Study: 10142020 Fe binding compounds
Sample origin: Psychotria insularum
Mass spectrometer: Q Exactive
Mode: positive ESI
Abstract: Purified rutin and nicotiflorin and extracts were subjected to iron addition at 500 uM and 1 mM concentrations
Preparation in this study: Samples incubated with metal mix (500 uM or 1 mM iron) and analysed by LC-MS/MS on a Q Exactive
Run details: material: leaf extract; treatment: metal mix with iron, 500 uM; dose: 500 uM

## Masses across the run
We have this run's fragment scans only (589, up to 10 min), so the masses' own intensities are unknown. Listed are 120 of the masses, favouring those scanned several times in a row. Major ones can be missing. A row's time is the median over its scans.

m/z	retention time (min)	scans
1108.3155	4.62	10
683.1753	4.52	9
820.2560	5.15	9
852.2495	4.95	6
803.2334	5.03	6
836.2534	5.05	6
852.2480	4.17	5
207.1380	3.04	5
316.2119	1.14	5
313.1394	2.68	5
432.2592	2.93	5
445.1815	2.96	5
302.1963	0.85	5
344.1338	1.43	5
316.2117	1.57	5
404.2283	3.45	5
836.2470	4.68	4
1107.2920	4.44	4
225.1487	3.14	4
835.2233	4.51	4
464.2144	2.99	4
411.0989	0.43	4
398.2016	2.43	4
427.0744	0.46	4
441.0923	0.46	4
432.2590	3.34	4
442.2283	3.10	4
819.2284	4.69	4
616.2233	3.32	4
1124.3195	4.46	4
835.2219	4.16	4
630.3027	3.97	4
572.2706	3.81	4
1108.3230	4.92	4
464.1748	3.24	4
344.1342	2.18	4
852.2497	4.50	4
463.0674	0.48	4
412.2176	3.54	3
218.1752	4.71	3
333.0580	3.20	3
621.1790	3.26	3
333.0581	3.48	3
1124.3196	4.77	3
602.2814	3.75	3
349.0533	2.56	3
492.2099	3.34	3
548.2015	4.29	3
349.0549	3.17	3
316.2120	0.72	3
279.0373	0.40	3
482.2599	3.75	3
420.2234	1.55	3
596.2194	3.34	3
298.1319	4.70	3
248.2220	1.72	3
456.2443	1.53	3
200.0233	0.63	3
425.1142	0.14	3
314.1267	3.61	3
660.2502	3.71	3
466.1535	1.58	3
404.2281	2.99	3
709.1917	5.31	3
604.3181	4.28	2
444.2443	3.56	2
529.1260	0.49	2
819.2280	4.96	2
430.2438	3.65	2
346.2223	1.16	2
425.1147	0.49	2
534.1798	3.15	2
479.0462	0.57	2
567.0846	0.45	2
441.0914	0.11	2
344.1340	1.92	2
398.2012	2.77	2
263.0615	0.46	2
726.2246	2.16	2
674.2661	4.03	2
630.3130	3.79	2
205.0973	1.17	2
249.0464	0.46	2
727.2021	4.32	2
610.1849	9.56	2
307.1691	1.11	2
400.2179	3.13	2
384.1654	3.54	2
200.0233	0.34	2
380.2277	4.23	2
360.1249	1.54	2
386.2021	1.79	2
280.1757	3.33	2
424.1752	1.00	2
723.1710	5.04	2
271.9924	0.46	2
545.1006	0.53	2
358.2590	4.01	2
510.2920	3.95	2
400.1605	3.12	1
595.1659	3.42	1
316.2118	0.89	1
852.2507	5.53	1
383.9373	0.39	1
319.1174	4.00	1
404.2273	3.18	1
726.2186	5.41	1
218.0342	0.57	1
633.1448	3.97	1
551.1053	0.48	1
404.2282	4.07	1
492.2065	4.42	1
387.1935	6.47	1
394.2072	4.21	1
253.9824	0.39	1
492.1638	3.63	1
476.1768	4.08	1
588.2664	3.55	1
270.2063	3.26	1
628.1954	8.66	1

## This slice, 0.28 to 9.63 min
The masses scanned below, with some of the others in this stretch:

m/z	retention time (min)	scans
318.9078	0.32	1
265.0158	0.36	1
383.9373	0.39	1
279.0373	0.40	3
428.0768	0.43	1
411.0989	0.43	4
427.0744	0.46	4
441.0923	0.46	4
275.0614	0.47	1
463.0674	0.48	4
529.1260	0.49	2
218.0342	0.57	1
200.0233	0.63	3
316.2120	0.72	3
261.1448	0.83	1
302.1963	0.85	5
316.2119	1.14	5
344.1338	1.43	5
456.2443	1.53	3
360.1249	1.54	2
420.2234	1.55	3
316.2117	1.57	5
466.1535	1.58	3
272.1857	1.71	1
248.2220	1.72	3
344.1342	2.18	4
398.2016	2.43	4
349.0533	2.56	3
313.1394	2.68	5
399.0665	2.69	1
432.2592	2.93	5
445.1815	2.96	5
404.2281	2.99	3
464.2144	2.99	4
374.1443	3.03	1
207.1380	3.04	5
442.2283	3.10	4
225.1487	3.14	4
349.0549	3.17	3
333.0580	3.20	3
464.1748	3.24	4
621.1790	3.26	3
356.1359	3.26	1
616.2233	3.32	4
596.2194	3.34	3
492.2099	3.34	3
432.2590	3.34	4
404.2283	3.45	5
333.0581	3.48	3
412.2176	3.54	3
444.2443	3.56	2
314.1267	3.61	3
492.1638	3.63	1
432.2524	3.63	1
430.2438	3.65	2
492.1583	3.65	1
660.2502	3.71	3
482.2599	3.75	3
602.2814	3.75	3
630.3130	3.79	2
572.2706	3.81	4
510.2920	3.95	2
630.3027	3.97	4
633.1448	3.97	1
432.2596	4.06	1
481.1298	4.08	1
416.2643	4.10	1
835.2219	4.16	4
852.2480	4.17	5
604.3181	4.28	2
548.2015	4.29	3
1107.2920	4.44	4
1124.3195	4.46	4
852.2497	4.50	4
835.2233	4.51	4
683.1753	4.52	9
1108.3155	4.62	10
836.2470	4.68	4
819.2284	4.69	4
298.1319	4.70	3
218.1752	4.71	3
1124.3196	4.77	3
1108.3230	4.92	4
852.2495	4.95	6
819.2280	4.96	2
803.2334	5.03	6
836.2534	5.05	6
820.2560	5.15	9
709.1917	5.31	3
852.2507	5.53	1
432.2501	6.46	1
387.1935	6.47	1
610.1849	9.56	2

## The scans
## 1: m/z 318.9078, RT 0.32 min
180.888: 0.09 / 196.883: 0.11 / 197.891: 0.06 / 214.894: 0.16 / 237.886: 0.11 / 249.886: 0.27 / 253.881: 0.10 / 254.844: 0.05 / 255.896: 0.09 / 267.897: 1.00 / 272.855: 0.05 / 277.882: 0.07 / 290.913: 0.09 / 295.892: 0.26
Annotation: Likely inorganic or metal-containing ion. (p = 0.80)

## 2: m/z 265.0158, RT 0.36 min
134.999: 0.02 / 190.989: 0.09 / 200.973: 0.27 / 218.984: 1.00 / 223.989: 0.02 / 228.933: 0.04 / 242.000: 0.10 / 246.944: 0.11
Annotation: Likely metal adduct ion. (p = 0.66)

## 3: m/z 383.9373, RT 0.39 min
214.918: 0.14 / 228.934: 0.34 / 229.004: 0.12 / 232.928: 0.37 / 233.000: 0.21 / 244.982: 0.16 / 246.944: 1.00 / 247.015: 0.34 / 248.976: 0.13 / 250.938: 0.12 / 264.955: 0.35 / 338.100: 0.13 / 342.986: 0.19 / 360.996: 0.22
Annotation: Likely inorganic or metal-containing ion. (p = 0.80)

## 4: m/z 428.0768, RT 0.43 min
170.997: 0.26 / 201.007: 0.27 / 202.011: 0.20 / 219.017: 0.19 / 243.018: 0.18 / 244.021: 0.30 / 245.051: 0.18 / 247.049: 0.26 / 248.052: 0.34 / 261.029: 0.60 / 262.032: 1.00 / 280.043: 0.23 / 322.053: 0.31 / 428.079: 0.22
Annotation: Likely metal adduct ion. (p = 0.52)

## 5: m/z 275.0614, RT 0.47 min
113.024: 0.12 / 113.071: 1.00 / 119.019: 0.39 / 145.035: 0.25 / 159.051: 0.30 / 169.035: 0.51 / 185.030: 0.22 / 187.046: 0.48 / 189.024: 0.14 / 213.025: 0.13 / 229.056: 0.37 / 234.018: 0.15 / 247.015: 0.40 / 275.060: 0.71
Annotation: Neutral losses: CH2O2 to 229.056.

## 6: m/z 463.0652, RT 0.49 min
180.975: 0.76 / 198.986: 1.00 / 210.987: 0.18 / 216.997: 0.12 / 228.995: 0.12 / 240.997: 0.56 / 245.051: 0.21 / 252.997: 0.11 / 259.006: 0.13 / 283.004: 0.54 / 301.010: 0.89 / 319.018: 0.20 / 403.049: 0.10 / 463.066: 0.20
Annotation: Neutral losses: C6H12O6 to 283.004.

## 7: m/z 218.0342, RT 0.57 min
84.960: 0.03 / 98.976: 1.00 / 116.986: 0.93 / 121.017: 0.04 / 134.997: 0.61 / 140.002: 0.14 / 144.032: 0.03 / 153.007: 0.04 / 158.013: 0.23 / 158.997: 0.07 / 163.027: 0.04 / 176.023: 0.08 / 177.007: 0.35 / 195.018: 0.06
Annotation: Likely inorganic or metal-containing ion. (p = 0.80)

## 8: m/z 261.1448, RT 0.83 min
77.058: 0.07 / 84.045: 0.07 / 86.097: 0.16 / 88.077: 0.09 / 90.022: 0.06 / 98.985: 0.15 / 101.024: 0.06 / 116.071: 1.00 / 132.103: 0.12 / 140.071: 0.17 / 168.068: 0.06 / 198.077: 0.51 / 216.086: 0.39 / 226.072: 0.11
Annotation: Neutral losses: C5H7NO3 to 132.103. Fragments: 198.077 C9H12NO4+, 140.071 C7H10NO2+, 116.071 C5H10NO2+. Ion formula probably C11H21N2O5+. (p = 0.55)

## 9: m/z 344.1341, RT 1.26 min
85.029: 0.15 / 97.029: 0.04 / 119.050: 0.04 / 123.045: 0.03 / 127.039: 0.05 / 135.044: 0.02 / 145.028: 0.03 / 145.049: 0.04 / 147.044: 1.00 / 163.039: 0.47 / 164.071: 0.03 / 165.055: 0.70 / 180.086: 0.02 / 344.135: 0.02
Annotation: Tentatively Coumaroyl Hexoside, O=C(C=Cc1ccc(O)cc1)OC1OC(CO)C(O)C(O)C1O or a related isomer (C15H18O8, [M+NH4]+). (p = 0.55) Class: Cinnamic acids and derivatives.

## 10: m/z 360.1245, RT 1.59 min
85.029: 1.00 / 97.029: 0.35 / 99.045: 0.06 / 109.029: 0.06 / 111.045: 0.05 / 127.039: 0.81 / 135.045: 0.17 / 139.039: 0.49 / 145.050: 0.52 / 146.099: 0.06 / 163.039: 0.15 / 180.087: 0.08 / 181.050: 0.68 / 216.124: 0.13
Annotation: Formula candidates: C19H19FNO5+ 0.78. Under C19H19FNO5+: assigned product ions: 181.050 C9H9O4+, 145.050 C6H9O4+, 139.039 C7H7O3+, 135.045 C8H7O2+, 127.039 C6H7O3+, 85.029 C4H5O2+.

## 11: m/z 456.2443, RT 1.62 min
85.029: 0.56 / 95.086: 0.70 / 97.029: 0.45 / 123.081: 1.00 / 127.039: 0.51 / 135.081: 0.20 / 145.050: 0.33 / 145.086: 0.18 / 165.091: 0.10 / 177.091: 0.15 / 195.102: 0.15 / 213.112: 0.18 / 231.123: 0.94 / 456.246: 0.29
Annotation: Low-mass fragments fit 127.039 C6H7O3+, 123.081 C8H11O+, 97.029 C5H5O2+, 95.086 C7H11+, 85.029 C4H5O2+. Formula candidates: C19H38NO11+ 0.90. The first would be C19H34O11 as [M+NH4]+.

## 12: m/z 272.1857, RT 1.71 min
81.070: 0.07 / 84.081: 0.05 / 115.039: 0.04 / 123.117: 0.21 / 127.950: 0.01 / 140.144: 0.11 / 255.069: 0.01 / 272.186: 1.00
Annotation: Neutral losses: C5H8O4 to 140.144. Tentatively COC(=O)CCC(=O)OC1CC(C)(C)NC(C)(C)C1 or a related isomer (C14H25NO4, [M+H]+). (p = 0.51).
Chance of each structure for C14H25NO4 [M+H]+: 0.38 COC(=O)CCC(=O)OC1CC(C)(C)NC(C)(C)C1; 0.37 CC1(C)CC(OC(=O)CCCC(=O)O)CC(C)(C)N1; 0.25 not listed

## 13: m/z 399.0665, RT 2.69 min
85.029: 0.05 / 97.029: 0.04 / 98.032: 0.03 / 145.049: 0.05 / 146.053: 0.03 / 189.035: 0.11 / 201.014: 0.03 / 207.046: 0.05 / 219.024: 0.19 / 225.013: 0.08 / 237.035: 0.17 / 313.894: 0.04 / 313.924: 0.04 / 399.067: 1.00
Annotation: Low-mass fragments fit 97.029 C5H5O2+, 85.029 C4H5O2+.

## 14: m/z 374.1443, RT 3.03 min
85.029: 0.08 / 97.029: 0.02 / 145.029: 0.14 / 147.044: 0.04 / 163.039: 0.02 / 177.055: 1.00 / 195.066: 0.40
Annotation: Tentatively COc1cc(C=CC(=O)O)ccc1OC1OC(CO)C(O)C(O)C1O or a related isomer (C16H20O9, [M+NH4]+). (p = 0.61) Class: Organooxygen compounds.

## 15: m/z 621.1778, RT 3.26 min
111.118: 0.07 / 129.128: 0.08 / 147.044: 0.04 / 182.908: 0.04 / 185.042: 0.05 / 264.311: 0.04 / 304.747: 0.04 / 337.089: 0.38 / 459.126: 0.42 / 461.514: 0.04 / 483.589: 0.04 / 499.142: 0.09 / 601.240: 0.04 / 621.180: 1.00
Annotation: Neutral losses: C6H10O5 to 459.126. Assigned product ions: 499.142 C20H28NaO13+, 337.089 C14H18NaO8+. C27H34NaO15+; most likely C27H34O15 as [M+Na]+. No structure assigned. (p = 0.93)

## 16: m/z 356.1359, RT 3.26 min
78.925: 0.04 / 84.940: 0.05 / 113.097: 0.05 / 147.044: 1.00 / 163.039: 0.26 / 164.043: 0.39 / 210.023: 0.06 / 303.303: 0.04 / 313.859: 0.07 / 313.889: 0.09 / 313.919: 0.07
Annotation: Unknown.

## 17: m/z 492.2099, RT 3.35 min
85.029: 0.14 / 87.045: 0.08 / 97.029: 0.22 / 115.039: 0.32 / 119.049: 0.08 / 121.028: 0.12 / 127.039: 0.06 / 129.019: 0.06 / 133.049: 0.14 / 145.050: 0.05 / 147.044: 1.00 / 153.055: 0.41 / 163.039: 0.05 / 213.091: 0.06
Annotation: Low-mass fragments fit 127.039 C6H7O3+, 115.039 C5H7O3+, 97.029 C5H5O2+, 87.045 C4H7O2+, 85.029 C4H5O2+.

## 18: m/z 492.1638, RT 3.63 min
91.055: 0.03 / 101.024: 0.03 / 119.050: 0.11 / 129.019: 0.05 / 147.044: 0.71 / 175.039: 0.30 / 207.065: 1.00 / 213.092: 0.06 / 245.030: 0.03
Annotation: Formula candidates: C20H31NO11P+ 0.33.

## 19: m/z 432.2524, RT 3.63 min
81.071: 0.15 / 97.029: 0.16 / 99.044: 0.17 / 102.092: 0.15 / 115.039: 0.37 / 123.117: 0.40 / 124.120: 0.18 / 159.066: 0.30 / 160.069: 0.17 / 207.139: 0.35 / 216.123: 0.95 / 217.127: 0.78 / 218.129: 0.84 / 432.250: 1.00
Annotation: Low-mass fragments fit 123.117 C9H15+, 115.039 C5H7O3+, 99.044 C5H7O2+, 97.029 C5H5O2+, 81.071 C6H9+. Formula candidates: C20H38N3O5S+ 0.15.

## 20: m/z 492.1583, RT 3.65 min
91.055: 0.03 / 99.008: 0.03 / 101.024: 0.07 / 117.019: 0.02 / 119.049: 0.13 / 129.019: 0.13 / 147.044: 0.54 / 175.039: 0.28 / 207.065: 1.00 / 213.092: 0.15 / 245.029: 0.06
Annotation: Low-mass fragments fit 101.024 C4H5O3+. Formula candidates: C26H26N3O5S+ 0.13.

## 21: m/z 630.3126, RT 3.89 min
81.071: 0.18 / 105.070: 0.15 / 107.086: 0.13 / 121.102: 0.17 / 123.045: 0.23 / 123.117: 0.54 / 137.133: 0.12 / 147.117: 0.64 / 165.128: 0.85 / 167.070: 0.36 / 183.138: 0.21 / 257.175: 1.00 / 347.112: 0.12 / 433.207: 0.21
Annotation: C30H48NO13+; most likely C30H44O13 as [M+NH4]+. No structure assigned. (p = 0.77)

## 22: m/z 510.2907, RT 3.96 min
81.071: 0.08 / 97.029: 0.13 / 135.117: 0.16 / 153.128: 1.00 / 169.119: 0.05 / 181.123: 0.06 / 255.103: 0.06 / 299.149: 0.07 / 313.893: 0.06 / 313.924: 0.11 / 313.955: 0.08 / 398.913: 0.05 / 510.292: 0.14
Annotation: Low-mass fragments fit 135.117 C10H15+, 97.029 C5H5O2+, 81.071 C6H9+.

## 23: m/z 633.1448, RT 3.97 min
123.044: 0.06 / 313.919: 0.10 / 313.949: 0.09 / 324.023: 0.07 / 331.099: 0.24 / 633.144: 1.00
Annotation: Ion formula probably C27H30NaO16+. (p = 0.51)

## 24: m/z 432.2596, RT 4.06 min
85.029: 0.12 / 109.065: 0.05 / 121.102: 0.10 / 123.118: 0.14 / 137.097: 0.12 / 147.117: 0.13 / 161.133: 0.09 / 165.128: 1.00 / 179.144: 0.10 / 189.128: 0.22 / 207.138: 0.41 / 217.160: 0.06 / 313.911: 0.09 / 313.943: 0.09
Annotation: C21H38NO8+; most likely C21H34O8 as [M+NH4]+. No structure assigned. (p = 0.71)

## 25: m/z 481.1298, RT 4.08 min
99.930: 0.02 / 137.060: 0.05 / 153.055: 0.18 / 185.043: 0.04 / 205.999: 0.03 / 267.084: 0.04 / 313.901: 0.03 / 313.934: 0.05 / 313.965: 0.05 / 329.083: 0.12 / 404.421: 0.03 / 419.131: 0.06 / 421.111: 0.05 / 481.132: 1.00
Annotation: Neutral losses: C2H4O2 to 421.111. Ion formula probably C20H26NaO12+. This ion alone may not settle the call.

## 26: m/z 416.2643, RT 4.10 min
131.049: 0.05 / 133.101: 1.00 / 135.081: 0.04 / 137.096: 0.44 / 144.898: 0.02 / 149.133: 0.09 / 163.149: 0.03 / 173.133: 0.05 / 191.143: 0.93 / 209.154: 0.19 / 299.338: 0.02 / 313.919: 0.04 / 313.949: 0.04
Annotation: Fragment formulas: 209.154 C13H21O2+, 191.143 C13H19O+, 149.133 C11H17+, 137.096 C9H13O+, 133.101 C10H13+, 131.049 C9H7O+. C21H38NO7+; most likely C21H34O7 as [M+NH4]+. No structure assigned. (p = 0.74)

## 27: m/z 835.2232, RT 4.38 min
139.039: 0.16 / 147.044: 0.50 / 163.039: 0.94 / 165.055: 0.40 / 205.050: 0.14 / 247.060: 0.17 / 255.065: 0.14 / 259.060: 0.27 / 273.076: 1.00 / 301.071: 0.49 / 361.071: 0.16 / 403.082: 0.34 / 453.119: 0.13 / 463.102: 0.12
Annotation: Fragment formulas: 273.076 C15H13O5+, 163.039 C9H7O3+, 147.044 C9H7O2+. C45H39O16+; most likely C45H38O16 as [M+H]+. No structure assigned. (p = 0.99). Class: Flavonoids.
Chance of each structure for C45H38O16 [M+H]+: 0.14 Fisetinidol-(4beta->8)-catechin-(6->4beta)-ent-fisetinidol, Oc1ccc2c(c1)OC(c1ccc(O)c(O)c1)C(O)C2c1c(O)c2c(c(C3c4ccc(O)cc4OC(c4ccc(O)c(O)c4)C3O)c1O)OC(c1ccc(O)c(O)c1)C(O)C2; 0.07 Oc1ccc(C2c3c(O)c(C4c5ccc(O)cc5OC(c5ccc(O)c(O)c5)C4O)c4c(c3OC(c3ccc(O)c(O)c3)C2O)CC(O)C(c2ccc(O)c(O)c2)O4)c(O)c1; 0.04 Oc1ccc(C2c3c4c(c(O)c(C5c6ccc(O)cc6OC(c6ccc(O)c(O)c6)C5O)c3OC(c3ccc(O)c(O)c3)C2O)CC(O)C(c2ccc(O)c(O)c2)O4)c(O)c1; 0.75 not listed

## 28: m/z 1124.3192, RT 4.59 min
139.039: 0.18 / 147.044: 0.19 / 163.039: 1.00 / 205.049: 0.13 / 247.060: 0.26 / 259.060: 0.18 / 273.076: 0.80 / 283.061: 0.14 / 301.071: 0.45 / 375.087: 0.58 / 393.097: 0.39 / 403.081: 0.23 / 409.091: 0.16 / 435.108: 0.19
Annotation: Fragment formulas: 273.076 C15H13O5+, 163.039 C9H7O3+. C60H54NO21+; most likely C60H50O21 as [M+NH4]+. No structure assigned. (p = 0.80).
Chance of each structure for C60H50O21 [M+NH4]+: 0.14 Oc1ccc2c(c1)OC(c1ccc(O)c(O)c1)C(O)C2c1cc2c(cc1O)OC(c1ccc(O)c(O)c1)C(O)C2c1c(O)c(C2c3ccc(O)cc3OC(c3ccc(O)c(O)c3)C2O)c(O)c2c1OC(c1ccc(O)c(O)c1)C(O)C2; 0.07 Oc1ccc2c(c1)OC(c1ccc(O)c(O)c1)C(O)C2c1cc2c(cc1O)OC(c1ccc(O)c(O)c1)C(O)C2c1cc2c(cc1O)OC(c1ccc(O)c(O)c1)C(O)C2c1c(O)cc2c(c1O)CC(O)C(c1ccc(O)c(O)c1)O2; 0.04 Oc1ccc2c(c1)OC(c1ccc(O)c(O)c1)C(O)C2c1cc2c(cc1O)OC(c1ccc(O)c(O)c1)C(O)C2c1c(O)c2c(c(C3c4ccc(O)cc4OC(c4ccc(O)c(O)c4)C3O)c1O)OC(c1ccc(O)c(O)c1)C(O)C2; 0.75 not listed

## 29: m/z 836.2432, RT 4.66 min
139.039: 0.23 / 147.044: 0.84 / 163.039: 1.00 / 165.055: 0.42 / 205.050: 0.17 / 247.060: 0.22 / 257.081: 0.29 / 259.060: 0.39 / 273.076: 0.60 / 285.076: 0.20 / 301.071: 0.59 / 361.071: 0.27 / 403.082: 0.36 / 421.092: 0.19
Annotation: Low-mass fragments fit 139.039 C7H7O3+.

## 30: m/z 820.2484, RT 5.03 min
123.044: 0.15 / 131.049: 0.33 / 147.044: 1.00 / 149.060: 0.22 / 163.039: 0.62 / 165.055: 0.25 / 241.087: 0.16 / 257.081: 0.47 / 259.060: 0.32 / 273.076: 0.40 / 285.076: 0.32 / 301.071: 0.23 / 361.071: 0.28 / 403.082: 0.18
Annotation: Low-mass fragments fit 123.044 C7H7O2+.

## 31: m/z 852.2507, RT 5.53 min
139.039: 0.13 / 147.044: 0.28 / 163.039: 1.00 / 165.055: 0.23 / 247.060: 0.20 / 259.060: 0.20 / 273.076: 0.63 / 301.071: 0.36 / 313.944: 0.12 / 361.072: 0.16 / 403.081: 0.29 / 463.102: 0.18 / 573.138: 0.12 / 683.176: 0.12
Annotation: Peaks explained: 403.081 C23H15O7+, 301.071 C16H13O6+, 273.076 C15H13O5+, 165.055 C9H9O3+, 163.039 C9H7O3+, 147.044 C9H7O2+. C45H42NO16+; most likely C45H38O16 as [M+NH4]+. No structure assigned. (p = 0.98). Class: Flavonoids.
Chance of each structure for C45H38O16 [M+NH4]+: 0.19 Fisetinidol-(4beta->8)-catechin-(6->4beta)-ent-fisetinidol, Oc1ccc2c(c1)OC(c1ccc(O)c(O)c1)C(O)C2c1c(O)c2c(c(C3c4ccc(O)cc4OC(c4ccc(O)c(O)c4)C3O)c1O)OC(c1ccc(O)c(O)c1)C(O)C2; 0.10 Oc1ccc(C2c3c(O)c(C4c5ccc(O)cc5OC(c5ccc(O)c(O)c5)C4O)c4c(c3OC(c3ccc(O)c(O)c3)C2O)CC(O)C(c2ccc(O)c(O)c2)O4)c(O)c1; 0.03 Oc1ccc(C2c3c4c(c(O)c(C5c6ccc(O)cc6OC(c6ccc(O)c(O)c6)C5O)c3OC(c3ccc(O)c(O)c3)C2O)CC(O)C(c2ccc(O)c(O)c2)O4)c(O)c1; 0.68 not listed

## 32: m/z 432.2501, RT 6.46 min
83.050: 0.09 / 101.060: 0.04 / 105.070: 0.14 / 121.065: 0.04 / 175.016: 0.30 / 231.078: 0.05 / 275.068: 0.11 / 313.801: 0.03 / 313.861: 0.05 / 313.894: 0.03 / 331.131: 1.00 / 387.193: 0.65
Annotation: Neutral losses: C2H7N to 387.193. Low-mass fragments fit 105.070 C8H9+, 83.050 C5H7O+. Formula candidates: C21H39NO6P+ 0.17.

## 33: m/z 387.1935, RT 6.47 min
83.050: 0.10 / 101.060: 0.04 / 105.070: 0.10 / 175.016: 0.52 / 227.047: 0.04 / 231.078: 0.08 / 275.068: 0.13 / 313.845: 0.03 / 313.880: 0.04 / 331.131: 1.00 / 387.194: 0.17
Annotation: Neutral losses: C4H8 to 331.131. Formula candidates: C19H32O6P+ 0.54; C24H28NaO3+ 0.09. The first would be C19H31O6P as [M+H]+. Under C19H32O6P+: fragments: 331.131 C15H24O6P+, 275.068 C11H16O6P+, 175.016 C6H8O4P+, 83.050 C5H7O+.

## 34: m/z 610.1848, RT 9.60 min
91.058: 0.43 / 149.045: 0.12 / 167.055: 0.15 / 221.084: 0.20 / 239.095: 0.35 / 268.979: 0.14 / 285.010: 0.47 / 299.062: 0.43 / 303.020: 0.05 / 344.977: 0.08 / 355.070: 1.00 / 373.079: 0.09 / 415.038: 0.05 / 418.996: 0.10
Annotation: Likely siloxane background ion. (p = 0.95)

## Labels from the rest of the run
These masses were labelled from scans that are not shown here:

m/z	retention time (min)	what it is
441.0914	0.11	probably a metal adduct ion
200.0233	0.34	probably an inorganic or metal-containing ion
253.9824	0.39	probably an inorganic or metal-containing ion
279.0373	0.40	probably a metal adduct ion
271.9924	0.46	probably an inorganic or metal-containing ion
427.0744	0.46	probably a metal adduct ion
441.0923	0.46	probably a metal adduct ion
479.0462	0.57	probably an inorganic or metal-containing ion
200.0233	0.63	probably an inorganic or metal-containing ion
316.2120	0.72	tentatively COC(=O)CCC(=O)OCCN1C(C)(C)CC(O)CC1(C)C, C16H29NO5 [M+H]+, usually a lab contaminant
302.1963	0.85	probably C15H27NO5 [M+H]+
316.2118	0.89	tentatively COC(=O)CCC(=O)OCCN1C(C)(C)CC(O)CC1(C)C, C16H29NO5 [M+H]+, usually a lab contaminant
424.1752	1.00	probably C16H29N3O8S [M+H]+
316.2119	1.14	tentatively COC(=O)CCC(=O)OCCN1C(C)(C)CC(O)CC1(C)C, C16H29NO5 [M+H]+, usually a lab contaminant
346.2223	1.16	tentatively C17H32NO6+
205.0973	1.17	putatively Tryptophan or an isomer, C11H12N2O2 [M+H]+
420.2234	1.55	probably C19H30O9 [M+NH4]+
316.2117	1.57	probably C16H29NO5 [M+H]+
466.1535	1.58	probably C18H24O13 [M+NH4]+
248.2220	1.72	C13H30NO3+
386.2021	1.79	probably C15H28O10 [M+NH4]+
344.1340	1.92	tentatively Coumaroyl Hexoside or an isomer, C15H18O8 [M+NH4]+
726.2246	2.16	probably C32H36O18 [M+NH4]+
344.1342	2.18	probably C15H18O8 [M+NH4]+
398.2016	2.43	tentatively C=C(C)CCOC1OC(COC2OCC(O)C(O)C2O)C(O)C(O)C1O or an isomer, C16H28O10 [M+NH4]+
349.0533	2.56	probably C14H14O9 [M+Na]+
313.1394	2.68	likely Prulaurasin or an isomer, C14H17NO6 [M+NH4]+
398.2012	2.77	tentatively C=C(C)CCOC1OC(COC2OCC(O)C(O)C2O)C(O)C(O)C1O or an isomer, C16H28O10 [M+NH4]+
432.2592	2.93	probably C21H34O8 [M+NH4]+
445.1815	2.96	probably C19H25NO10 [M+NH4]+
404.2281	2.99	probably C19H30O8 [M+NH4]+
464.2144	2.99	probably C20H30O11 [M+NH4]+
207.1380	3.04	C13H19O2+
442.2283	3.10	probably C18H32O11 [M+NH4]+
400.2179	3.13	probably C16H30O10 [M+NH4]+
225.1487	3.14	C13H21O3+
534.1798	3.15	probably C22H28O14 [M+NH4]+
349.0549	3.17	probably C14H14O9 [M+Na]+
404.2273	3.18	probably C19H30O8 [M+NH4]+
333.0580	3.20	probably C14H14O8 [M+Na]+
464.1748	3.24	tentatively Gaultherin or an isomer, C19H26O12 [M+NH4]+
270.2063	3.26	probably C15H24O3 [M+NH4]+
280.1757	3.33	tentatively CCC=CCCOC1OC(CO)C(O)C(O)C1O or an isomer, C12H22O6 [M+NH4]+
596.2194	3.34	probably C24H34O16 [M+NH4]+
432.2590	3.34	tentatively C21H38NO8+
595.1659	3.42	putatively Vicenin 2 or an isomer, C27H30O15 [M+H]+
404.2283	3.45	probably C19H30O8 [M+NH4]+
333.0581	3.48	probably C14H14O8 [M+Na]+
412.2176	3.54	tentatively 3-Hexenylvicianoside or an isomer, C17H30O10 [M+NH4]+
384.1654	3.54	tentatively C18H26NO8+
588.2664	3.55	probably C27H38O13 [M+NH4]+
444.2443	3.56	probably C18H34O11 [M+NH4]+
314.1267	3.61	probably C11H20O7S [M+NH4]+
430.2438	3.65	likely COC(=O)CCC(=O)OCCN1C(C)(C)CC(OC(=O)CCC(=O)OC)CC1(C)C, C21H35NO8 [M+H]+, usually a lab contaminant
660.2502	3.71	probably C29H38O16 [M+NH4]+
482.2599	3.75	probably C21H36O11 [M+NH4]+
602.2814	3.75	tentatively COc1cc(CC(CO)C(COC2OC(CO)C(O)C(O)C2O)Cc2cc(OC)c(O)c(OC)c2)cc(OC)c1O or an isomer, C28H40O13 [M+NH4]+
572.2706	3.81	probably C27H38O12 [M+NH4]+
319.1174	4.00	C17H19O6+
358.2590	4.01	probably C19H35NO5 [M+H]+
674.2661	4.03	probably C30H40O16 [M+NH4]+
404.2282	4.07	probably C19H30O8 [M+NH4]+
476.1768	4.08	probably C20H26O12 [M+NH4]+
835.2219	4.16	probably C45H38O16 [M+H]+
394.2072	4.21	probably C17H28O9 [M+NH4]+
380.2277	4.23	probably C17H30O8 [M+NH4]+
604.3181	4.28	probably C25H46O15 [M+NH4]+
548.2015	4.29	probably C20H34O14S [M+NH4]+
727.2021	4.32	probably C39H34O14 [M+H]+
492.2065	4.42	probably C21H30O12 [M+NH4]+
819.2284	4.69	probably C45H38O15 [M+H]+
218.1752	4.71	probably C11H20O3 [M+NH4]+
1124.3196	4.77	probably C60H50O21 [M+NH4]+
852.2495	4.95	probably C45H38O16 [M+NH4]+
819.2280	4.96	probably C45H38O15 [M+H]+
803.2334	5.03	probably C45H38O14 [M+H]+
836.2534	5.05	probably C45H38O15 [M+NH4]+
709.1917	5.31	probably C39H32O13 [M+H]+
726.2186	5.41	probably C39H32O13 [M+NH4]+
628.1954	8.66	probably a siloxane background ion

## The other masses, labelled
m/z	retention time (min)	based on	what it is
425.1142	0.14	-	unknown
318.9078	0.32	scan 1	probably an inorganic or metal-containing ion
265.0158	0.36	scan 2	probably a metal adduct ion
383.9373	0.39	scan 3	probably an inorganic or metal-containing ion
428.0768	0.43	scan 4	probably a metal adduct ion
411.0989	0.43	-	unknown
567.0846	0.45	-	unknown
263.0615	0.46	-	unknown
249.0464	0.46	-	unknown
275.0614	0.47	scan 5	unknown
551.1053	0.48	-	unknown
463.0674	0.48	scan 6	unknown
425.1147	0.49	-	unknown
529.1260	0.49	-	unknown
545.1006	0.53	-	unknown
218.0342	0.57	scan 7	probably an inorganic or metal-containing ion
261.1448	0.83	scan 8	tentatively C11H21N2O5+
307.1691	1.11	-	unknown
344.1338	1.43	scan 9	tentatively Coumaroyl Hexoside or an isomer, C15H18O8 [M+NH4]+
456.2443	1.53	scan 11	unknown
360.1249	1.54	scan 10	unknown
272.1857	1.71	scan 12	tentatively COC(=O)CCC(=O)OC1CC(C)(C)NC(C)(C)C1 or an isomer, C14H25NO4 [M+H]+, usually a lab contaminant
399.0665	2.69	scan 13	unknown
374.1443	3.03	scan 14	tentatively COc1cc(C=CC(=O)O)ccc1OC1OC(CO)C(O)C(O)C1O or an isomer, C16H20O9 [M+NH4]+
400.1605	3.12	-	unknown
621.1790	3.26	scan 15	probably C27H34O15 [M+Na]+
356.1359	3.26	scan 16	unknown
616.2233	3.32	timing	probably [M+NH4]+ of the molecule that gives 621.1790 (C27H34O15)
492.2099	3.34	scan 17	unknown
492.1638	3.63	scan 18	unknown
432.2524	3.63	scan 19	unknown
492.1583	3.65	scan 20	unknown
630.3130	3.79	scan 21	probably C30H44O13 [M+NH4]+
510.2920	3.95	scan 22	unknown
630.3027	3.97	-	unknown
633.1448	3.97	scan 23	tentatively C27H30NaO16+
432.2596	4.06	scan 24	probably C21H34O8 [M+NH4]+
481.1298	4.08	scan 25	tentatively C20H26NaO12+
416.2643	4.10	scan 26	probably C21H34O7 [M+NH4]+
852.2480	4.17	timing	probably [M+NH4]+ of the molecule that gives 835.2219 (C45H38O16)
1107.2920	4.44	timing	probably [M+H]+ of the molecule that gives 1124.3195 (C60H50O21)
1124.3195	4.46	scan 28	probably C60H50O21 [M+NH4]+
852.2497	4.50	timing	probably [M+NH4]+ of the molecule that gives 835.2233 (C45H38O16)
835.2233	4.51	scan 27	probably C45H38O16 [M+H]+
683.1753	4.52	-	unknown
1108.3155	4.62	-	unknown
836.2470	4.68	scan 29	unknown
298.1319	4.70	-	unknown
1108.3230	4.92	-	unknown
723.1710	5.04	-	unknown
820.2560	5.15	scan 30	unknown
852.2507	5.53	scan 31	probably C45H38O16 [M+NH4]+
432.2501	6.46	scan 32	unknown
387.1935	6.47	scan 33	unknown
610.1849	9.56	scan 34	probably a siloxane background ion

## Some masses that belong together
- At 3.26 min, 2 masses probably come from one molecule, C27H34O15: 621.1790 [M+Na]+ and 616.2233 [M+NH4]+.
- At 4.16 min, 2 masses probably come from one molecule, C45H38O16: 835.2219 [M+H]+ and 852.2480 [M+NH4]+.
- At 4.46 min, 2 masses probably come from one molecule, C60H50O21: 1124.3195 [M+NH4]+ and 1107.2920 [M+H]+.
- At 4.51 min, 2 masses probably come from one molecule, C45H38O16: 835.2233 [M+H]+ and 852.2497 [M+NH4]+.